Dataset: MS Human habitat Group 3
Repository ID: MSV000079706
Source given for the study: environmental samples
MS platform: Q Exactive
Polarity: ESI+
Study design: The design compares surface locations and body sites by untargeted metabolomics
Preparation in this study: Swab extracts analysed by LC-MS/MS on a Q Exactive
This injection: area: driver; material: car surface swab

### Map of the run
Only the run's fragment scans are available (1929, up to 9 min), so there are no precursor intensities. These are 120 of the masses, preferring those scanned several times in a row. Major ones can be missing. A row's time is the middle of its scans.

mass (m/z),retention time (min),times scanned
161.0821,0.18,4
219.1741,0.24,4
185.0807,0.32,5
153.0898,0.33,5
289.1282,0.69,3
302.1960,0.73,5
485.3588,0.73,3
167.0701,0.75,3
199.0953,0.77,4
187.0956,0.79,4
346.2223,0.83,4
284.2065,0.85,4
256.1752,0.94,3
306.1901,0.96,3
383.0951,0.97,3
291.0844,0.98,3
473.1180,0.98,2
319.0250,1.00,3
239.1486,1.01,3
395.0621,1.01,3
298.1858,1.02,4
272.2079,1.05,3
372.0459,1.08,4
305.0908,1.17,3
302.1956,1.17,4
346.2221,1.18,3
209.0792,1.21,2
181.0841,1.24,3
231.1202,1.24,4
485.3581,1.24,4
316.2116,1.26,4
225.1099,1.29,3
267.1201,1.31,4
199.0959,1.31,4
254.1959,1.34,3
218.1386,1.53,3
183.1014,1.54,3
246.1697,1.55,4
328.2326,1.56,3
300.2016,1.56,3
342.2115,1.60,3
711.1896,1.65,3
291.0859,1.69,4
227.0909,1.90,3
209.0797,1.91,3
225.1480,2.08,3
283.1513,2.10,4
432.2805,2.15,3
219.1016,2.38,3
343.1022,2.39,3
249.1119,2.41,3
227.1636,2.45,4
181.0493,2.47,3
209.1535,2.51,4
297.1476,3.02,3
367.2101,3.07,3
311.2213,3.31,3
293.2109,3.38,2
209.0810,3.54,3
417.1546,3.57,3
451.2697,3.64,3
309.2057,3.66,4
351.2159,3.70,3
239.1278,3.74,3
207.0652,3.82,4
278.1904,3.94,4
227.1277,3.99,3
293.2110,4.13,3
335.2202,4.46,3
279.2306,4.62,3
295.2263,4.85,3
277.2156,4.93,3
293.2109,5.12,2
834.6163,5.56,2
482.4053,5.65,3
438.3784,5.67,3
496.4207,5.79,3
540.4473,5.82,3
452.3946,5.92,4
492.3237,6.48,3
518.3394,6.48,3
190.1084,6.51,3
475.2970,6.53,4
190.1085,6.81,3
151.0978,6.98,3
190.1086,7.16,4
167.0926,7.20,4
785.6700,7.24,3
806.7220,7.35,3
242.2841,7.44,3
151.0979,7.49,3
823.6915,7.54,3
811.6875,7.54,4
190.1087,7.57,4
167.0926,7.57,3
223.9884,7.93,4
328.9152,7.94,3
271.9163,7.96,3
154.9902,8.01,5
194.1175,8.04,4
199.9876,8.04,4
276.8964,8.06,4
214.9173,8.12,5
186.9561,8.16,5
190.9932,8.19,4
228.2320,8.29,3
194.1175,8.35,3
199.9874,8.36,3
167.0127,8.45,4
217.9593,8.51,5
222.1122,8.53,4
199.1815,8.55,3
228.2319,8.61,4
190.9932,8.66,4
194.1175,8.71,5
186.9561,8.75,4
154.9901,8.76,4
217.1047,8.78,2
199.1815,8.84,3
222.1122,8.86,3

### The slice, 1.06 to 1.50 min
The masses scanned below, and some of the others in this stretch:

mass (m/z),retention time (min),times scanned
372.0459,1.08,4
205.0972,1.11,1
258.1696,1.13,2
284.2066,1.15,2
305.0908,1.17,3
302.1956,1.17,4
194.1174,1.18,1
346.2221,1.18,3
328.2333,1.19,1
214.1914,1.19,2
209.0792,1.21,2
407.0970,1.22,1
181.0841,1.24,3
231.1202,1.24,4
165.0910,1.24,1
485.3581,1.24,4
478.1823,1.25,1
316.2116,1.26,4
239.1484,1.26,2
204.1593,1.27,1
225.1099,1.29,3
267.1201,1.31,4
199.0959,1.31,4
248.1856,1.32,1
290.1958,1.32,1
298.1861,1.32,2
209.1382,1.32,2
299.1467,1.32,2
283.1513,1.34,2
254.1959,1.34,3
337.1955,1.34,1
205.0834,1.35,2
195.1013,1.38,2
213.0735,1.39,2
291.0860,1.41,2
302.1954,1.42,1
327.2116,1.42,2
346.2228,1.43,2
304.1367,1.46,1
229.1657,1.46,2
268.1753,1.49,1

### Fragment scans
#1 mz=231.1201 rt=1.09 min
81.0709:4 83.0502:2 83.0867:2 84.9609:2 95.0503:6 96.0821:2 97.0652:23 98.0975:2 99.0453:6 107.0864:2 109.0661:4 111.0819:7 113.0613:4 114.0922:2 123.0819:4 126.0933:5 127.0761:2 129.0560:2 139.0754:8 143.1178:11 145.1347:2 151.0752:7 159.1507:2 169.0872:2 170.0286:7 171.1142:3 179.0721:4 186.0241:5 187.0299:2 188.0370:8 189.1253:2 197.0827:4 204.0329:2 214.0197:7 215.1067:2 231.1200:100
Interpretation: Tentative composition C9H20NaO5+. This ion alone may not settle the call.

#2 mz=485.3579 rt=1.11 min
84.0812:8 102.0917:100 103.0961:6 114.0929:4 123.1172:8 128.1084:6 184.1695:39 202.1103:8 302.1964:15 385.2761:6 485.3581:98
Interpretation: [M+H]+ of C26H48N2O6, probably CC1(C)CC(OC(=O)CCC(=O)OC2CC(C)(C)N(CCO)C(C)(C)C2)CC(C)(C)N1CCO. Confidence 0.71.
Ranked candidates for C26H48N2O6 [M+H]+:
- CC1(C)CC(OC(=O)CCC(=O)OC2CC(C)(C)N(CCO)C(C)(C)C2)CC(C)(C)N1CCO 0.71
- CCON1C(C)(C)CC(OC(=O)CCC(=O)OC2CC(C)(C)N(OCC)C(C)(C)C2)CC1(C)C 0.04
- none of these 0.25
Assigned peaks:
- m/z 485.3581 C26H49N2O6+ (precursor)
- m/z 385.2761 C25H37O3+
- m/z 302.1964 C15H28NO5+
- m/z 184.1695 C11H22NO+
- m/z 123.1172 C9H15+
- m/z 102.0917 C5H12NO+
- m/z 84.0812 C5H10N+ tetrahydropyridinium (piperidine type)

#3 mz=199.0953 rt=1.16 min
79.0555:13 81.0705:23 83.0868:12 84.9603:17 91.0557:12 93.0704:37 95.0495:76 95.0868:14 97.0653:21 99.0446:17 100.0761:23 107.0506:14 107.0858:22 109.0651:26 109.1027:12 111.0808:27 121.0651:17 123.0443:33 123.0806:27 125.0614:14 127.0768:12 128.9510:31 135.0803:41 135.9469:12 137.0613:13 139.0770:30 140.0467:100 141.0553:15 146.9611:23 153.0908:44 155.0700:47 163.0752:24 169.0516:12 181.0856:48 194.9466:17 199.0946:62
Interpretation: Precursor loses H2O to 181.0856, 2 H2O to 163.0752, CH2O2 to 153.0908, CH2O2 + H2O to 135.0803. Fragments with one fitting formula: 141.0553 C7H9O3+, 121.0651 C8H9O+, 111.0808 C7H11O+, 107.0858 C8H11+, 99.0446 C5H7O2+, 97.0653 C6H9O+, 95.0495 C6H7O+, 93.0704 C7H9+, 81.0705 C6H9+.

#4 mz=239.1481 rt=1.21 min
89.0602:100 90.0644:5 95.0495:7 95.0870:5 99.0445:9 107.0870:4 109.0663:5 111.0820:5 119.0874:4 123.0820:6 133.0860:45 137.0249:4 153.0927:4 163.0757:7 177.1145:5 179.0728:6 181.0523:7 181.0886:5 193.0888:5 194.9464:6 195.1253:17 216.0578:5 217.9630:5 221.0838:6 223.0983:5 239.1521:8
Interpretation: [M+H]+ of C10H22O6; a weak lead is pentaethylene glycol, OCCOCCOCCOCCOCCO or something close to it. This scan alone may not settle the call. Confidence 0.54.
Ranked candidates for C10H22O6 [M+H]+:
- pentaethylene glycol, OCCOCCOCCOCCOCCO 0.39
- none of these 0.61
Assigned peaks:
- m/z 239.1521 C10H23O6+ (precursor)
- m/z 99.0445 C5H7O2+
- m/z 95.0495 C6H7O+
- m/z 89.0602 C4H9O2+

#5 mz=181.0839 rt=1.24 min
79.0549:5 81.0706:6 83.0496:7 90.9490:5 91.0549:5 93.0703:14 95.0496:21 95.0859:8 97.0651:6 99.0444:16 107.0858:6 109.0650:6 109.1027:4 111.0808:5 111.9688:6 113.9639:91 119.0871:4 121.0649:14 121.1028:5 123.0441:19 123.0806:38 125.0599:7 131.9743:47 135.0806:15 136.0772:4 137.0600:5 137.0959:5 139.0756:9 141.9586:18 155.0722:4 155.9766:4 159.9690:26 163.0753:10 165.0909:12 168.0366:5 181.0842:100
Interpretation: Tentative composition C8H14NaO3+. This spectrum alone may not be enough to confirm it.

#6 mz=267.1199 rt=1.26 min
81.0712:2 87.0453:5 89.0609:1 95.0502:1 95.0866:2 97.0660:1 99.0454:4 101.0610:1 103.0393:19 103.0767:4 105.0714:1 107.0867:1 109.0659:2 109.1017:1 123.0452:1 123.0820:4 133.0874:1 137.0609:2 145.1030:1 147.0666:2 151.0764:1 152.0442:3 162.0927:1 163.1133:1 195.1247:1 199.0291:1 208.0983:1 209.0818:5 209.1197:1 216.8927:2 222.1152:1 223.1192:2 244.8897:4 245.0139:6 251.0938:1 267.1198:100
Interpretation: Tentative composition C12H20NaO5+. This spectrum alone may not be enough to confirm it.

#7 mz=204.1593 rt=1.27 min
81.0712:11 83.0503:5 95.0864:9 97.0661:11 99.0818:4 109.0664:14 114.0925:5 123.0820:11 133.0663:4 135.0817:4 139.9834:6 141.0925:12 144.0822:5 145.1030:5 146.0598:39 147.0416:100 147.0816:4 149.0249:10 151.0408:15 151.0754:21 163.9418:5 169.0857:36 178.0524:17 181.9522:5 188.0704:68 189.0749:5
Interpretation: Tentative composition C10H22NO3+. This spectrum alone may not be enough to confirm it. Much of the strong signal is not assigned to this ion.

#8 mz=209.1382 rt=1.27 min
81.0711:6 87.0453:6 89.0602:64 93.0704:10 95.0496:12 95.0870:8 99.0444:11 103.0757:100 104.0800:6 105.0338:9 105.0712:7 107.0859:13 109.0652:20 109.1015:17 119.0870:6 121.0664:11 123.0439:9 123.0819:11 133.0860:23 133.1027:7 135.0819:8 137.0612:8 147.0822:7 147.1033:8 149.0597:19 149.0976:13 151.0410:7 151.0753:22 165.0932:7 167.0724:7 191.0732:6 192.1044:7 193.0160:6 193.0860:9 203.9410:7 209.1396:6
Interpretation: [M+H]+ of C9H20O5; best candidate, uncertain: COCCOCCOCCOCCO. Confidence 0.55.
Ranked candidates for C9H20O5 [M+H]+:
- COCCOCCOCCOCCO 0.55
- none of these 0.45
Assigned peaks:
- m/z 209.1396 C9H21O5+ (precursor)
- m/z 109.1015 C8H13+
- m/z 109.0652 C7H9O+
- m/z 107.0859 C8H11+
- m/z 103.0757 C5H11O2+
- m/z 99.0444 C5H7O2+
- m/z 95.0496 C6H7O+
- m/z 93.0704 C7H9+
- m/z 89.0602 C4H9O2+

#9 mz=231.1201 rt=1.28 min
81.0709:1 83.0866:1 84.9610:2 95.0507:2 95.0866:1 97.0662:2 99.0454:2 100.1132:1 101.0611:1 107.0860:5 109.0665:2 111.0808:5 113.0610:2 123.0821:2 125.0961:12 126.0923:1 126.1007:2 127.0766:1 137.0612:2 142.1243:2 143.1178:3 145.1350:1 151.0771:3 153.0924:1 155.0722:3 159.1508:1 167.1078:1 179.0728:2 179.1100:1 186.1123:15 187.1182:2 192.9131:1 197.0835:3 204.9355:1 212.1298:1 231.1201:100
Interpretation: Comes out with scan 8, and the two masses fit one molecule, C9H20O5, as [M+H]+ there and [M+Na]+ here. The ion is then C9H20NaO5+.

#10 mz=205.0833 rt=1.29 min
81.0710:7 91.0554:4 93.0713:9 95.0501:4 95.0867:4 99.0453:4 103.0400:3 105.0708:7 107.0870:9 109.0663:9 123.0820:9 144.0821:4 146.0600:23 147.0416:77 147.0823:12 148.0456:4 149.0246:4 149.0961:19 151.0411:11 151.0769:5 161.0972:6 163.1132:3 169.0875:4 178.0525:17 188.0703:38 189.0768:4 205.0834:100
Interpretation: Ion formula C10H14NaO3+; adduct and structure open. This ion alone may not settle the call.

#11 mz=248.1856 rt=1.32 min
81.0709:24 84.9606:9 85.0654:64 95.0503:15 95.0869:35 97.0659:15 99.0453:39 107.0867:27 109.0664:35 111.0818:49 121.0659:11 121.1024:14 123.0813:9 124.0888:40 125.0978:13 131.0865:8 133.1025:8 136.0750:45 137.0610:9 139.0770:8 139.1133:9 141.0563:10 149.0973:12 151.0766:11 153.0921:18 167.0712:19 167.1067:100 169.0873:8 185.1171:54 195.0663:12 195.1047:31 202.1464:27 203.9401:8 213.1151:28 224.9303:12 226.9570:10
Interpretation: Tentative composition C12H26NO4+. Confidence 0.85.
Assigned peaks:
- m/z 185.1171 C10H17O3+
- m/z 167.1067 C10H15O2+
- m/z 153.0921 C9H13O2+
- m/z 149.0973 C10H13O+
- m/z 131.0865 C10H11+
- m/z 123.0813 C8H11O+
- m/z 121.1024 C9H13+
- m/z 121.0659 C8H9O+
- m/z 107.0867 C8H11+
- m/z 97.0659 C6H9O+
- m/z 85.0654 C5H9O+
- m/z 81.0709 C6H9+

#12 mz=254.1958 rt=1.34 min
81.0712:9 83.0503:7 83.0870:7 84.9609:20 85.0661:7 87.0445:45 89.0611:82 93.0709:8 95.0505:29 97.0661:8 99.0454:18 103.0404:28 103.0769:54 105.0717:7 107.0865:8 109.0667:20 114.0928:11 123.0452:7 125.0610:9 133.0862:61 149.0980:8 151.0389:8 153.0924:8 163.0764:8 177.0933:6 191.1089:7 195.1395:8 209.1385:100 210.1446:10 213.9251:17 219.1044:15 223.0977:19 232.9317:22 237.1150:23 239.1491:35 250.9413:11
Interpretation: Tentative composition C11H28NO5+.

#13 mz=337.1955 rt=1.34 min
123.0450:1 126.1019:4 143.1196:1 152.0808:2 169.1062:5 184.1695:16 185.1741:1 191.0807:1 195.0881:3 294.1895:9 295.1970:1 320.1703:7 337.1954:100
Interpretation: Tentative formulas, best first: C18H29N2O2S+, score 0.15. Precursor loses NH3 to 320.1703, HNCO to 294.1895. Fragments with one fitting formula: 126.1019 C6H12N3+.

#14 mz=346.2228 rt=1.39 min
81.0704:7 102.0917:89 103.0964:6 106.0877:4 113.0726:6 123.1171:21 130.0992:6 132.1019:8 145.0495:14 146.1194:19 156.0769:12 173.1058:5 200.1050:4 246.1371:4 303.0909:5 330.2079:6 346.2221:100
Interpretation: Likely formula C17H31NO6 ([M+H]+, ion C17H32NO6+). This scan alone may not settle the call. Confidence 0.78.
Ranked candidates for C17H31NO6 [M+H]+:
- CC1(C)CC(OC(=O)CCC(=O)OCCO)CC(C)(C)N1CCO (in silico) 0.11
- CC1(C)CC(OCCOC(=O)CCC(=O)O)CC(C)(C)N1CCO (in silico) 0.04
- none of these 0.85
Assigned peaks:
- m/z 346.2221 C17H32NO6+ (precursor)
- m/z 145.0495 C6H9O4+
- m/z 132.1019 C6H14NO2+
- m/z 123.1171 C9H15+
- m/z 102.0917 C5H12NO+
- m/z 81.0704 C6H9+

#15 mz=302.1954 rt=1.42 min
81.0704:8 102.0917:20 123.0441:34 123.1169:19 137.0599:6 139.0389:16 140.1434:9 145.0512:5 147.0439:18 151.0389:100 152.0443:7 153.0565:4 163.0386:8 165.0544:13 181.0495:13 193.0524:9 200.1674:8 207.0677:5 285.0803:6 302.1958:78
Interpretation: [M+H]+ of C15H27NO5; best candidate, uncertain: CC1(C)CC(OC(=O)CCC(=O)O)CC(C)(C)N1CCO. This scan alone may not settle the call. Confidence 0.65.
Ranked candidates for C15H27NO5 [M+H]+:
- CC1(C)CC(OC(=O)CCC(=O)O)CC(C)(C)N1CCO 0.65
- none of these 0.35
Assigned peaks:
- m/z 302.1958 C15H28NO5+ (precursor)
- m/z 165.0544 C9H9O3+
- m/z 163.0386 C9H7O3+
- m/z 151.0389 C8H7O3+
- m/z 147.0439 C9H7O2+
- m/z 140.1434 C9H18N+
- m/z 139.0389 C7H7O3+
- m/z 137.0599 C8H9O2+
- m/z 123.1169 C9H15+
- m/z 123.0441 C7H7O2+
- m/z 102.0917 C5H12NO+
- m/z 81.0704 C6H9+

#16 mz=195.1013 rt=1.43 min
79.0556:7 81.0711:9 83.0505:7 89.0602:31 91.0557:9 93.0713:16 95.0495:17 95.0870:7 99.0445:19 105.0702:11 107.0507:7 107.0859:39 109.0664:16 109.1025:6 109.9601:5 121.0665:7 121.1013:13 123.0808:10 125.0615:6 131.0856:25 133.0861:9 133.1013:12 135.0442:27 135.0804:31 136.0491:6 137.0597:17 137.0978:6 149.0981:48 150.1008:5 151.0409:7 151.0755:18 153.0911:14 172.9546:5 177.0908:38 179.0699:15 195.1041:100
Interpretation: Precursor loses H2O to 177.0908, C2H2O to 153.0911, C2H4O2 to 135.0804, CH2O2 + H2O to 131.0856. Fragments with one fitting formula: 131.0856 C10H11+, 123.0808 C8H11O+, 121.1013 C9H13+, 107.0859 C8H11+, 105.0702 C8H9+, 99.0445 C5H7O2+, 95.0495 C6H7O+, 89.0602 C4H9O2+. Commonly read as 89.0602 (polyethylene glycol unit), though other structures fit.

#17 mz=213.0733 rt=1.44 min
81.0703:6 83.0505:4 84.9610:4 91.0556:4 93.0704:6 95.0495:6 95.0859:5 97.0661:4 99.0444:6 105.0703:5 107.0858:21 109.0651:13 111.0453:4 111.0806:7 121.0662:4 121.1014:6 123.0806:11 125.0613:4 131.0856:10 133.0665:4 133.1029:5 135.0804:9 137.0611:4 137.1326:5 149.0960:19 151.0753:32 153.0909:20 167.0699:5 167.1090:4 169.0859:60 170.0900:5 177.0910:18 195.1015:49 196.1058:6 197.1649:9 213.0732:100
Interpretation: Tentative composition C8H14NaO5+. This ion alone may not settle the call.

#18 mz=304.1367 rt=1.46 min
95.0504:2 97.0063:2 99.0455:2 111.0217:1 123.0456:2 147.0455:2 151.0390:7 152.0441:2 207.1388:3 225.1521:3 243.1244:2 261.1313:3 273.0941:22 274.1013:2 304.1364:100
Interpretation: Tentative composition C11H23NNaO7+. This ion alone may not settle the call. Confidence 0.73.
Assigned peaks:
- m/z 304.1364 C11H23NNaO7+ (precursor)
- m/z 273.0941 C10H18NaO7+ (CH5N lost)
- m/z 261.1313 C10H22NaO6+ (HNCO lost)
- m/z 151.0390 C8H7O3+

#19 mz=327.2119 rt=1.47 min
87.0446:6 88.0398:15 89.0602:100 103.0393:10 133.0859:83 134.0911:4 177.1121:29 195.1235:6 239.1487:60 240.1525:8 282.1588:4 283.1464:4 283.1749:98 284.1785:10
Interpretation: Likely formula C13H27NO7 ([M+NH4]+, ion C13H31N2O7+). Confidence 0.78.
Assigned peaks:
- m/z 283.1749 C12H27O7+ (CH4N2 lost)
- m/z 239.1487 C10H23O6+ (C3H8N2O lost)
- m/z 195.1235 C8H19O5+
- m/z 177.1121 C8H17O4+
- m/z 103.0393 C4H7O3+
- m/z 89.0602 C4H9O2+
- m/z 88.0398 C3H6NO2+
- m/z 87.0446 C4H7O2+

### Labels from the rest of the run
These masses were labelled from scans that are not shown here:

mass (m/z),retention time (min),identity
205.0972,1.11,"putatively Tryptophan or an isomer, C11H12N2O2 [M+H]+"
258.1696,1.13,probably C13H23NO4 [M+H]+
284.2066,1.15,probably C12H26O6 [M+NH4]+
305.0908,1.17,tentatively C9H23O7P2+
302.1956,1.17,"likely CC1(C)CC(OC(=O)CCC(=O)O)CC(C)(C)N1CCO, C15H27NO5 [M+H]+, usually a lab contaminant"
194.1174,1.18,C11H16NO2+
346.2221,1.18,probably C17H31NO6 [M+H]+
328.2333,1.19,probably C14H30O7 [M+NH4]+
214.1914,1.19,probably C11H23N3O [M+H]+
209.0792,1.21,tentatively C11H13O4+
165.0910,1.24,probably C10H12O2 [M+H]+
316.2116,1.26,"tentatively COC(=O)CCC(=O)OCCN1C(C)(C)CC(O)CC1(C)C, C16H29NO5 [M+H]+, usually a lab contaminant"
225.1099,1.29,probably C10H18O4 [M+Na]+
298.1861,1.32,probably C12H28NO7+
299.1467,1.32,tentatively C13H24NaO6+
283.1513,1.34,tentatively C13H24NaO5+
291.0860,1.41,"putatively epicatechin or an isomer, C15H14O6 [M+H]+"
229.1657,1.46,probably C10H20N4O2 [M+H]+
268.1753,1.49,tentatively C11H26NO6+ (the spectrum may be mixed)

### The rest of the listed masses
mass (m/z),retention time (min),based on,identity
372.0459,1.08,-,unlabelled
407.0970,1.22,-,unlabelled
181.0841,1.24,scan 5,tentatively C8H14NaO3+
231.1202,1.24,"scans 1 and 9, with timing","probably [M+Na]+ of the molecule that gives 209.1382 (tentatively COCCOCCOCCOCCO), usually a lab contaminant"
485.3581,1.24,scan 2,"likely CC1(C)CC(OC(=O)CCC(=O)OC2CC(C)(C)N(CCO)C(C)(C)C2)CC(C)(C)N1CCO, C26H48N2O6 [M+H]+, usually a lab contaminant"
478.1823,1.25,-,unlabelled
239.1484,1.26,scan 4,"tentatively pentaethylene glycol or an isomer, C10H22O6 [M+H]+, usually a lab contaminant"
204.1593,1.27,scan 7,tentatively C10H22NO3+ (the spectrum may be mixed)
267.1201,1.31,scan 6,tentatively C12H20NaO5+
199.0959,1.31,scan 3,unlabelled
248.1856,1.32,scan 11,tentatively C12H26NO4+
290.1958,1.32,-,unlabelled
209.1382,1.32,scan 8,"tentatively COCCOCCOCCOCCO, C9H20O5 [M+H]+, usually a lab contaminant"
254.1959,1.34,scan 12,tentatively C11H28NO5+
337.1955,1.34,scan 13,unlabelled
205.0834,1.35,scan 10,probably C10H14NaO3+
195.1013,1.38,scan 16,unlabelled
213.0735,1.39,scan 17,tentatively C8H14NaO5+
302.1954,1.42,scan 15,"tentatively CC1(C)CC(OC(=O)CCC(=O)O)CC(C)(C)N1CCO, C15H27NO5 [M+H]+, usually a lab contaminant"
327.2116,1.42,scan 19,probably C13H27NO7 [M+NH4]+
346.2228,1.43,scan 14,probably C17H31NO6 [M+H]+
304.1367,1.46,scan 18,tentatively C11H23NNaO7+

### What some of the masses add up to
- At 1.32 min, 2 masses probably come from one molecule, tentatively COCCOCCOCCOCCO (C9H20O5), usually a lab contaminant: 209.1382 [M+H]+ and 231.1202 [M+Na]+.